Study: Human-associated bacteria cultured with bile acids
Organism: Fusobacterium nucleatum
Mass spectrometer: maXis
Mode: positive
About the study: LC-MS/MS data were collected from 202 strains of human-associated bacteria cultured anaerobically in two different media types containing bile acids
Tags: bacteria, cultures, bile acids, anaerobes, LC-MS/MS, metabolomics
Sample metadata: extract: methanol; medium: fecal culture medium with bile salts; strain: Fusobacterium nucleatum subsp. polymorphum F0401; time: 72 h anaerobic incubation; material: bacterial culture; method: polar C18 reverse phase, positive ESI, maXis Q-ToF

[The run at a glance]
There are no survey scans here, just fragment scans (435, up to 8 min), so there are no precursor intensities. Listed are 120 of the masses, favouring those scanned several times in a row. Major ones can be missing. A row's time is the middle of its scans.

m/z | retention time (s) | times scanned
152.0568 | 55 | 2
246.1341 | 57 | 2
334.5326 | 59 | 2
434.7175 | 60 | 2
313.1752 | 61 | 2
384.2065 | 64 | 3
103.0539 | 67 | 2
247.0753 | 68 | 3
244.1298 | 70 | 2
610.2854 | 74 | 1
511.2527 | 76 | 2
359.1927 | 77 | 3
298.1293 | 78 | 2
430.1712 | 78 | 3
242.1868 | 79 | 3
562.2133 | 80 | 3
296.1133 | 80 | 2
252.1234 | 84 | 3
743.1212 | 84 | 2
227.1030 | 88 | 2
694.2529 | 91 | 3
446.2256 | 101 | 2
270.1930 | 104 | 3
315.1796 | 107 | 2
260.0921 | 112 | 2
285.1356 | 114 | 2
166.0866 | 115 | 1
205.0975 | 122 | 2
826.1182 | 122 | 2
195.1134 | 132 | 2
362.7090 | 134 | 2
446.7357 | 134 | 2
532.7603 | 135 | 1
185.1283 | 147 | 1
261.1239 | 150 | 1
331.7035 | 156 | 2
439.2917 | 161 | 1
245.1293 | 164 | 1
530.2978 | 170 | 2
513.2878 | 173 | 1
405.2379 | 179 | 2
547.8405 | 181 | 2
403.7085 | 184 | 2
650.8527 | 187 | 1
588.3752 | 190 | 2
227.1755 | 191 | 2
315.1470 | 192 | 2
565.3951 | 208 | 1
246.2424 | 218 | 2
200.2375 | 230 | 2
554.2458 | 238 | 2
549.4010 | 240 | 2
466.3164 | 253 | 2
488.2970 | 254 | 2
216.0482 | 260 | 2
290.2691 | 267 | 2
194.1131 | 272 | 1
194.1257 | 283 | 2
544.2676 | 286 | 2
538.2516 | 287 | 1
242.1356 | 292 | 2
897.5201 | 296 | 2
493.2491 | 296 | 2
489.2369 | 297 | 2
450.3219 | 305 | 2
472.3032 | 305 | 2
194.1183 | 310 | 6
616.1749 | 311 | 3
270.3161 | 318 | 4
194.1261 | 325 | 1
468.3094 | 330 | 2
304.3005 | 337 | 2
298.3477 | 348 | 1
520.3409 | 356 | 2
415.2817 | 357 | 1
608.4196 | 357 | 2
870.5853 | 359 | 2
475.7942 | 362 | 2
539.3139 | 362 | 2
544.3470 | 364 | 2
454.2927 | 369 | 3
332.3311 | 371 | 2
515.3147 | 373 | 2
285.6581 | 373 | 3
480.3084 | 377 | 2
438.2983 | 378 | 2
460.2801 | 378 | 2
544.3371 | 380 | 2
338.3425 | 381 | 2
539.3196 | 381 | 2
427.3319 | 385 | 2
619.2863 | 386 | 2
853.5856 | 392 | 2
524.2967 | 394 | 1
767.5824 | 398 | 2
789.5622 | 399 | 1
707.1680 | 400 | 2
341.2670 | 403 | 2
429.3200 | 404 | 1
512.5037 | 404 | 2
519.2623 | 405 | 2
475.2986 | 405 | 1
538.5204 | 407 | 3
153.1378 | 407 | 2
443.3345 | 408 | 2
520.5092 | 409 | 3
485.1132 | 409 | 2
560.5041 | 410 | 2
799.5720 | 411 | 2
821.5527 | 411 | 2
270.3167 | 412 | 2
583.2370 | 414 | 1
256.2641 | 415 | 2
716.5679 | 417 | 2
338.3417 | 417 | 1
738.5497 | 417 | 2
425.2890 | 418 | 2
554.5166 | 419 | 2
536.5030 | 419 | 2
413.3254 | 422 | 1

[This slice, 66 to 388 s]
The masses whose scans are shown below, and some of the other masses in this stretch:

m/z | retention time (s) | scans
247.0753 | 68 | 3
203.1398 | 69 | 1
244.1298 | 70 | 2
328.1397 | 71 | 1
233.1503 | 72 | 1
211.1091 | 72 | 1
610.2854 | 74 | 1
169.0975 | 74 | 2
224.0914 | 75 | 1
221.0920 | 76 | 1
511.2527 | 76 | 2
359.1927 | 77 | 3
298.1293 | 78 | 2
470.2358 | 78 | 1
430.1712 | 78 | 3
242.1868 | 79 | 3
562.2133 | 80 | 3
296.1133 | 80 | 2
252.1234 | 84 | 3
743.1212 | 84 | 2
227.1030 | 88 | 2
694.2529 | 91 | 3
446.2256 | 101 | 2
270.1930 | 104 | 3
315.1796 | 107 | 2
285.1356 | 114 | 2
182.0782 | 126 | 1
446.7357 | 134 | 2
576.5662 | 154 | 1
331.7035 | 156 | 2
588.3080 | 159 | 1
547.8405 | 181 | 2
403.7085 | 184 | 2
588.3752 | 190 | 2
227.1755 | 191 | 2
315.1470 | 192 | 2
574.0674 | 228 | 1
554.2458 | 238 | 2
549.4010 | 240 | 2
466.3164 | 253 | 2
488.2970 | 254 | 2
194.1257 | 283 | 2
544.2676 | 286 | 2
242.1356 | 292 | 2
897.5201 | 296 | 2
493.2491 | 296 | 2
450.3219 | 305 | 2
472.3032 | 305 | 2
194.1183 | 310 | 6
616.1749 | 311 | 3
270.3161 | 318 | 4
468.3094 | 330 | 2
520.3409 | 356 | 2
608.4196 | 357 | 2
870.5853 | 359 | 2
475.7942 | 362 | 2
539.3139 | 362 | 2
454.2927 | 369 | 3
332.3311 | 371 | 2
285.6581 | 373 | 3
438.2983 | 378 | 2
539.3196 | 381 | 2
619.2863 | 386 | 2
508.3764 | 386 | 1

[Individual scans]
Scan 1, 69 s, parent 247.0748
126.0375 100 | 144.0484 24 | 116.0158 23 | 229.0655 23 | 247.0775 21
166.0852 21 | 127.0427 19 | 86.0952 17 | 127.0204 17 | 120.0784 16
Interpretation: Ion formula probably C9H15N2O4S+. This scan alone may not settle the call.

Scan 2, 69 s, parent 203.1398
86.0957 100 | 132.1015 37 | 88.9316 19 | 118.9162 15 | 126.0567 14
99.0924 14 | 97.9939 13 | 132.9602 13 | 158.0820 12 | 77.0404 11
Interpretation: Precursor loses C2H7N to 158.0820. Ion C9H19N2O3+, likely [M+H]+ of C9H18N2O3; structure open. Likely class: Carboxylic acids and derivatives. This scan alone may not settle the call.
Possible structures for C9H18N2O3 [M+H]+ (probability):
Ala-Ile, CCC(C)C(NC(=O)C(C)N)C(=O)O, p=0.07
Ala-Leu, CC(C)CC(NC(=O)C(C)N)C(=O)O, p=0.07
Leu-ala, CC(C)CC(N)C(=O)NC(C)C(=O)O, p=0.04
none of these, p=0.82

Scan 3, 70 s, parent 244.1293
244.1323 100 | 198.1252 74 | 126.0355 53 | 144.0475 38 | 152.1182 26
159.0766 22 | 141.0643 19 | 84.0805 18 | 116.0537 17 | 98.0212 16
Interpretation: Low-mass fragments fit 84.0805 C5H10N+. Possible markers: 84.0805 (lysine or pipecolate immonium).

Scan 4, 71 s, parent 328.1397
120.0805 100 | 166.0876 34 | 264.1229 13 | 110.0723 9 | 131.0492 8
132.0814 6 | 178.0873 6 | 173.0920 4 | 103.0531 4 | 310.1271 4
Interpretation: Precursor loses CH2O2 + H2O to 264.1229, C6H10O5 to 166.0876. Fragments: 264.1229 C14H18NO4+, 132.0814 C9H10N+, 131.0492 C9H7O+, 120.0805 C8H10N+. Ion C15H22NO7+, likely [M+H]+ of C15H21NO7; structure open. Likely class: Carboxylic acids and derivatives.

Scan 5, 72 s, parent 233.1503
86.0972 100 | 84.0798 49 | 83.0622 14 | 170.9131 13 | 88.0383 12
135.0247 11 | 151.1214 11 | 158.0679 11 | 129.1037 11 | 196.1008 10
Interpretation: Ion C10H21N2O4+, likely [M+H]+ of C10H20N2O4; structure open. Likely class: Carboxylic acids and derivatives. This scan alone may not settle the call.

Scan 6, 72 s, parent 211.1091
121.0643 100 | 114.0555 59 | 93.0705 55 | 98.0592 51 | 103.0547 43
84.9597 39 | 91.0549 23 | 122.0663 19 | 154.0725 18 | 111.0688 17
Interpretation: Ion C10H15N2O3+, likely [M+H]+ of C10H14N2O3; structure open. This scan alone may not settle the call.

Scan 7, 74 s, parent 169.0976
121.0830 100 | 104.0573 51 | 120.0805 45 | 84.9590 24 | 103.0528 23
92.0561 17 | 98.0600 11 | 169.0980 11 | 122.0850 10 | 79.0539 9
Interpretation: Assigned product ions: 98.0600 C5H8NO+, 79.0539 C6H7+. Ion formula probably C8H13N2O2+.

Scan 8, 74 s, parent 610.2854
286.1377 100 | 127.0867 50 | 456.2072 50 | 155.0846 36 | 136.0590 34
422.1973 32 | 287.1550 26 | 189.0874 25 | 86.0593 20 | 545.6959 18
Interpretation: Ion formula probably C26H40N7O10+. This scan alone may not settle the call.
Possible structures for C26H39N7O10 [M+H]+ (probability):
NCC(=O)N1CCCC1C(=O)N1CC(O)CC1C(=O)NCC(=O)N1CCCC1C(=O)N1CC(O)CC1C(=O)NCC(=O)O, p=0.25
none of these, p=0.75

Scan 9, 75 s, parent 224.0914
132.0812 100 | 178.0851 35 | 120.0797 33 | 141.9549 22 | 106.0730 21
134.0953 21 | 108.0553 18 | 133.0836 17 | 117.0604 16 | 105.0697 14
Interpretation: Precursor loses CH2O2 to 178.0851. Ion C11H14NO4+, likely [M+H]+ of C11H13NO4; structure open.

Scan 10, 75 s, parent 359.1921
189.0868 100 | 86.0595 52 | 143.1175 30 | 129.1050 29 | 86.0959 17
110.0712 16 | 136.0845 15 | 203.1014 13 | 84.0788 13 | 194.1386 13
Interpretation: Ion formula probably C15H27N4O6+. This scan alone may not settle the call.
Possible structures for C15H26N4O6 [M+H]+ (probability):
CCC(C)C(NC(=O)CNC(=O)CNC(=O)C(C)NC(C)=O)C(=O)O (in silico), p=0.08
COC(=O)C(C)NC(=O)C(C)NC(=O)C(C)NC(=O)C(C)NC(C)=O, p=0.03
none of these, p=0.89

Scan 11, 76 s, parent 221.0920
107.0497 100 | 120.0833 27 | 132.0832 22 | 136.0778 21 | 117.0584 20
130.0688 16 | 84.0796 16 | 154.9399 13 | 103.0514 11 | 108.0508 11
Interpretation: Ion C11H13N2O3+, likely [M+H]+ of C11H12N2O3; structure open.

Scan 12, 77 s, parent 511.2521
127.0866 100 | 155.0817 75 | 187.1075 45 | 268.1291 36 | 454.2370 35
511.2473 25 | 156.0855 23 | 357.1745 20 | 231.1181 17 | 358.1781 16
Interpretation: Ion formula probably C22H35N6O8+. This scan alone may not settle the call.
Possible structures for C22H34N6O8 [M+H]+ (probability):
CC(NC(=O)C1CCCN1C(=O)CNC(=O)C1CC(O)CN1C(=O)C1CCCN1C(=O)CN)C(=O)O, p=0.13
none of these, p=0.87

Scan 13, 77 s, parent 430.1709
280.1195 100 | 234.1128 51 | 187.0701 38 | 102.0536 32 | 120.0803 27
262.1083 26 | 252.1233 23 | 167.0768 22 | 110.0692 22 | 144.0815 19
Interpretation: Ion formula C19H28NO10+; adduct and structure open. This scan alone may not settle the call.

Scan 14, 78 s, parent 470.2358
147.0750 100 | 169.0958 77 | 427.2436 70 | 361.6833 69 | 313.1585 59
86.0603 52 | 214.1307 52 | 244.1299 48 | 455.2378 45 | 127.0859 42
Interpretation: Low-mass fragments fit 86.0603 C4H8NO+.

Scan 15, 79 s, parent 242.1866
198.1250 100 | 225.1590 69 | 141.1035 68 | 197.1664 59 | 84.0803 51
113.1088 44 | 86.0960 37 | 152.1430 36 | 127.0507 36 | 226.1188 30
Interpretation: Precursor loses NH3 to 225.1590. Ion formula probably C12H24N3O2+. This scan alone may not settle the call.

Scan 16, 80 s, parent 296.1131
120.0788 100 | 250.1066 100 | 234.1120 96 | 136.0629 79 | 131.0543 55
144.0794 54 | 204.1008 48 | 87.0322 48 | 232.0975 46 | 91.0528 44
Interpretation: Precursor loses CH2O2 to 250.1066, CH2O2 + H2O to 232.0975. Ion C14H18NO6+, likely [M+H]+ of C14H17NO6; structure open.
Possible structures for C14H17NO6 [M+H]+ (probability):
2-[[(1R)-1-carboxy-2-phenylethyl]amino]pentanedioic acid, O=C(O)CCC(NC(Cc1ccccc1)C(=O)O)C(=O)O, p=0.19
none of these, p=0.81

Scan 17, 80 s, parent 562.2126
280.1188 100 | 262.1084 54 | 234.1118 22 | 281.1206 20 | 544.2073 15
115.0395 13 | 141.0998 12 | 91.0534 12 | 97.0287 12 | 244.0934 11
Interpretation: Ion formula probably C24H36NO14+. This scan alone may not settle the call.

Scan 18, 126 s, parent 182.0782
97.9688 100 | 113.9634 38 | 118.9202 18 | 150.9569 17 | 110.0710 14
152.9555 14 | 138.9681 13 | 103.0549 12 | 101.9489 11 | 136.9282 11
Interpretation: No confident match or formula.

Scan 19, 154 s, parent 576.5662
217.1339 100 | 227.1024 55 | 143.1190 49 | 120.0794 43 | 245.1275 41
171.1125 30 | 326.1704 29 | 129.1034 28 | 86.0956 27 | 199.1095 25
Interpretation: Low-mass fragments fit 86.0956 C5H12N+. Possible markers: 86.0956 (leucine or isoleucine immonium).

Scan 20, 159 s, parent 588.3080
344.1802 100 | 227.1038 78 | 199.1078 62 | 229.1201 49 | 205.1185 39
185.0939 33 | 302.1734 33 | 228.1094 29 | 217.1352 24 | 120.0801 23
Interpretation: Low-mass fragments fit 120.0801 C8H10N+. Possible markers: 120.0801 (phenylalanine immonium).

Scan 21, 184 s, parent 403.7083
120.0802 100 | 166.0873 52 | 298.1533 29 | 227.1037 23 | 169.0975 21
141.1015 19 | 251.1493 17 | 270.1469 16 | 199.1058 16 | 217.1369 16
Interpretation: Low-mass fragments fit 120.0802 C8H10N+. Possible markers: 120.0802 (phenylalanine immonium).

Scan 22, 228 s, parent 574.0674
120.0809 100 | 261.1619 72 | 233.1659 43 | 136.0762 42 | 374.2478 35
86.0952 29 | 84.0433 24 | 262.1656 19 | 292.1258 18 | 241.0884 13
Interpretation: Low-mass fragments fit 136.0762 C8H10NO+, 120.0809 C8H10N+, 84.0433 C4H6NO+. Possible markers: 136.0762 (tyrosine immonium), 120.0809 (phenylalanine immonium), 84.0433 (glutamate or glutamine fragment).

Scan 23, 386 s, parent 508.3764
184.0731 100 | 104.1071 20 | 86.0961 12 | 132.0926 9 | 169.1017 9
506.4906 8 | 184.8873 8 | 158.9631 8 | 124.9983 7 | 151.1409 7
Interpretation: Peaks explained: 184.0731 C5H15NO4P+, 104.1071 C5H14NO+. Ion C26H55NO6P+, likely [M+H]+ of C26H54NO6P; structure open. Likely class: Glycerophospholipids.

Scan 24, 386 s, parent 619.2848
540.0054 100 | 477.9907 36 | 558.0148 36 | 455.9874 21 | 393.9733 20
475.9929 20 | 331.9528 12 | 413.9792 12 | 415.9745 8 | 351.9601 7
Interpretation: Ion formula probably C27H49NaO12P+. This ion alone may not settle the call. Much of the strong signal is not assigned to this ion.

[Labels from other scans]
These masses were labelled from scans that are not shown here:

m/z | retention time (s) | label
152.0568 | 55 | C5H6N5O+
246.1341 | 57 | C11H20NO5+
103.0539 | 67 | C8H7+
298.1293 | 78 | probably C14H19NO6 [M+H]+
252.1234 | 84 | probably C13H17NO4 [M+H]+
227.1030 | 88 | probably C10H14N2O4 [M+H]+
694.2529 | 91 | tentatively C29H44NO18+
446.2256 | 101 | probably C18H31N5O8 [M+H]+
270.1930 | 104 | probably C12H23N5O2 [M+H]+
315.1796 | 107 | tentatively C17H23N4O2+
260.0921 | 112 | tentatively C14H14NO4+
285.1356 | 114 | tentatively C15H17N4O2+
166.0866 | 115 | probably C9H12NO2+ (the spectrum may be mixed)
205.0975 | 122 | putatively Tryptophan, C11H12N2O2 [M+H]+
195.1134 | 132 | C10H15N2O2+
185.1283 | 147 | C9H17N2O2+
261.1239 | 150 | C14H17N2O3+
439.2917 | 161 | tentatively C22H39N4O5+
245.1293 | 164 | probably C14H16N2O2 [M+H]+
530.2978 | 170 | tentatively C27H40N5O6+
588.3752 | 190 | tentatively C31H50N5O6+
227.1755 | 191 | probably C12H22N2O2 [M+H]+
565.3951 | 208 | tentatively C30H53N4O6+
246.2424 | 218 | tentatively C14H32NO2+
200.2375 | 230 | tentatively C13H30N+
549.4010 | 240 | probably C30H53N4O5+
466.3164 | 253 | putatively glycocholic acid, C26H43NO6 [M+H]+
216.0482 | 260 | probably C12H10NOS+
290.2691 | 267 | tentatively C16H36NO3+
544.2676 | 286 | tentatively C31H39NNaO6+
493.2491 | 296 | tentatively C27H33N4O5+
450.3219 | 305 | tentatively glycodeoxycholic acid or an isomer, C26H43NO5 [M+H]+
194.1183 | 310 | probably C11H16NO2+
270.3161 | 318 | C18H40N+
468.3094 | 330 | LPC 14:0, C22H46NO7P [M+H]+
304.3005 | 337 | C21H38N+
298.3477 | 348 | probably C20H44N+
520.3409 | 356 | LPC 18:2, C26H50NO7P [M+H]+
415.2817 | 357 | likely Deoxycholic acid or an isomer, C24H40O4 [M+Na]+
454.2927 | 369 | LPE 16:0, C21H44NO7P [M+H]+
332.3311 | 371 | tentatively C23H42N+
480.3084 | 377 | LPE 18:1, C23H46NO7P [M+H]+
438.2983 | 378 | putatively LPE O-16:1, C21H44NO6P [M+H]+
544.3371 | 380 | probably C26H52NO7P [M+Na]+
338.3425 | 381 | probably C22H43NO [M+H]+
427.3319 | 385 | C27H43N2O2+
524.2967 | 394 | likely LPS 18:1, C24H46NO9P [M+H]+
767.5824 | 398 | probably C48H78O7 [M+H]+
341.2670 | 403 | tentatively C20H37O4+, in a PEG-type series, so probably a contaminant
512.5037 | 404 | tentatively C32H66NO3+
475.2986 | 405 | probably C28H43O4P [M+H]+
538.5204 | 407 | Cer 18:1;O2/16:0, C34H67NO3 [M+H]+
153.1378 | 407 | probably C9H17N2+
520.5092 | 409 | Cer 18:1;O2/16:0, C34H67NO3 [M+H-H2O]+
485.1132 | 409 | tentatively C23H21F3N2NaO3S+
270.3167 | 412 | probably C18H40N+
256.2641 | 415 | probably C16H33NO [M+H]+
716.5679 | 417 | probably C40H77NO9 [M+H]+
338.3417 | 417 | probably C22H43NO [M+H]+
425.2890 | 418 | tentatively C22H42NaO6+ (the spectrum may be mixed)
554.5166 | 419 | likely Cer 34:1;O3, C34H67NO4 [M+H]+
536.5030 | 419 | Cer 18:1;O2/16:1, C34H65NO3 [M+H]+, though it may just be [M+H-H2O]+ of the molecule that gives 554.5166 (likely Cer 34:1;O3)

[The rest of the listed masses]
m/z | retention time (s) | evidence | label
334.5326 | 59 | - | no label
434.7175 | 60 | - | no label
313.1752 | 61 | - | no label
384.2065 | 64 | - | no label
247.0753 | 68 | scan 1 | tentatively C9H15N2O4S+
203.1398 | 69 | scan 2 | probably C9H18N2O3 [M+H]+
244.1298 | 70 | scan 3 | no label
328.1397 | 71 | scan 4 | probably C15H21NO7 [M+H]+
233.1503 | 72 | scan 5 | probably C10H20N2O4 [M+H]+
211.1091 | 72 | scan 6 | probably C10H14N2O3 [M+H]+
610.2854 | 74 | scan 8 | tentatively C26H40N7O10+
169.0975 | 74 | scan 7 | tentatively C8H13N2O2+
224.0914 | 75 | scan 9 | probably C11H13NO4 [M+H]+
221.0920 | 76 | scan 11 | probably C11H12N2O3 [M+H]+
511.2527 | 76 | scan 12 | tentatively C22H35N6O8+
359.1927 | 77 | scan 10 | tentatively C15H27N4O6+
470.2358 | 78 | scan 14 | no label
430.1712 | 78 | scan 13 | probably C19H28NO10+
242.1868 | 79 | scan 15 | tentatively C12H24N3O2+
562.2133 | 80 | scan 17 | tentatively C24H36NO14+
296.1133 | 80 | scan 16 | probably C14H17NO6 [M+H]+
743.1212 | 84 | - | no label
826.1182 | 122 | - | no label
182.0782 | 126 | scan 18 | no label
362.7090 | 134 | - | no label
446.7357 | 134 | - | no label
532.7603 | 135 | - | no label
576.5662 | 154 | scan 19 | no label
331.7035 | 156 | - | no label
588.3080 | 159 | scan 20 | no label
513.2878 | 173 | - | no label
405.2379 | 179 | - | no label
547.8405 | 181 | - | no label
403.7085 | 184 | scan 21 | no label
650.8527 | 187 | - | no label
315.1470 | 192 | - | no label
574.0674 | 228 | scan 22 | no label
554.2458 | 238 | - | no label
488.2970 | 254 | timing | probably [M+Na]+ of the molecule that gives 466.3164 (putatively glycocholic acid)
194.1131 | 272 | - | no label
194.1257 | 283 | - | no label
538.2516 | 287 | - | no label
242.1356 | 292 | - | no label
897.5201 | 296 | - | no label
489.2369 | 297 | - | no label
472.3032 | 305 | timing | probably [M+Na]+ of the molecule that gives 450.3219 (tentatively glycodeoxycholic acid or an isomer)
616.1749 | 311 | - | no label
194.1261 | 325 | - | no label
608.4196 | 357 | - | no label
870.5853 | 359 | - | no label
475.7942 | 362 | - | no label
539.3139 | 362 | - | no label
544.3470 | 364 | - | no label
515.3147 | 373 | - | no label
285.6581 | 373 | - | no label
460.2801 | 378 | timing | probably [M+Na]+ of the molecule that gives 438.2983 (putatively LPE O-16:1)
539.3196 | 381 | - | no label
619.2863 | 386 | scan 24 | tentatively C27H49NaO12P+ (the spectrum may be mixed)
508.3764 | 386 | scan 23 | probably C26H54NO6P [M+H]+
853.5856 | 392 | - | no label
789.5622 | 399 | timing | probably [M+Na]+ of the molecule that gives 767.5824 (C48H78O7)
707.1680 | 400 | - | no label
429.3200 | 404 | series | likely a PEG-type polymer or detergent, one of a series with steps of C2H4O
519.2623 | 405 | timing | probably [M+2Na-H]+ of the molecule that gives 475.2986 (C28H43O4P)
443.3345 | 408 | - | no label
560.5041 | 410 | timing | probably [M+Na]+ of the molecule that gives 538.5204 (Cer 18:1;O2/16:0)
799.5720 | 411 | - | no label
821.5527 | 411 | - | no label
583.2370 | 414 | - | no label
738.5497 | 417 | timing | probably [M+Na]+ of the molecule that gives 716.5679 (C40H77NO9)
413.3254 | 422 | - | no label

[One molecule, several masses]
- At 253 s, 2 masses probably come from one molecule, putatively glycocholic acid (C26H43NO6): 466.3164 [M+H]+ and 488.2970 [M+Na]+.
- At 305 s, 2 masses probably come from one molecule, tentatively glycodeoxycholic acid or an isomer (C26H43NO5): 450.3219 [M+H]+ and 472.3032 [M+Na]+.
- At 378 s, 2 masses probably come from one molecule, putatively LPE O-16:1 (C21H44NO6P): 438.2983 [M+H]+ and 460.2801 [M+Na]+.
- At 398 s, 2 masses probably come from one molecule, C48H78O7: 767.5824 [M+H]+ and 789.5622 [M+Na]+.
- At 405 s, 2 masses probably come from one molecule, C28H43O4P: 475.2986 [M+H]+ and 519.2623 [M+2Na-H]+.
- At 407 s, 2 masses probably come from one molecule, Cer 18:1;O2/16:0 (C34H67NO3): 538.5204 [M+H]+ and 560.5041 [M+Na]+.
- At 417 s, 2 masses probably come from one molecule, C40H77NO9: 716.5679 [M+H]+ and 738.5497 [M+Na]+.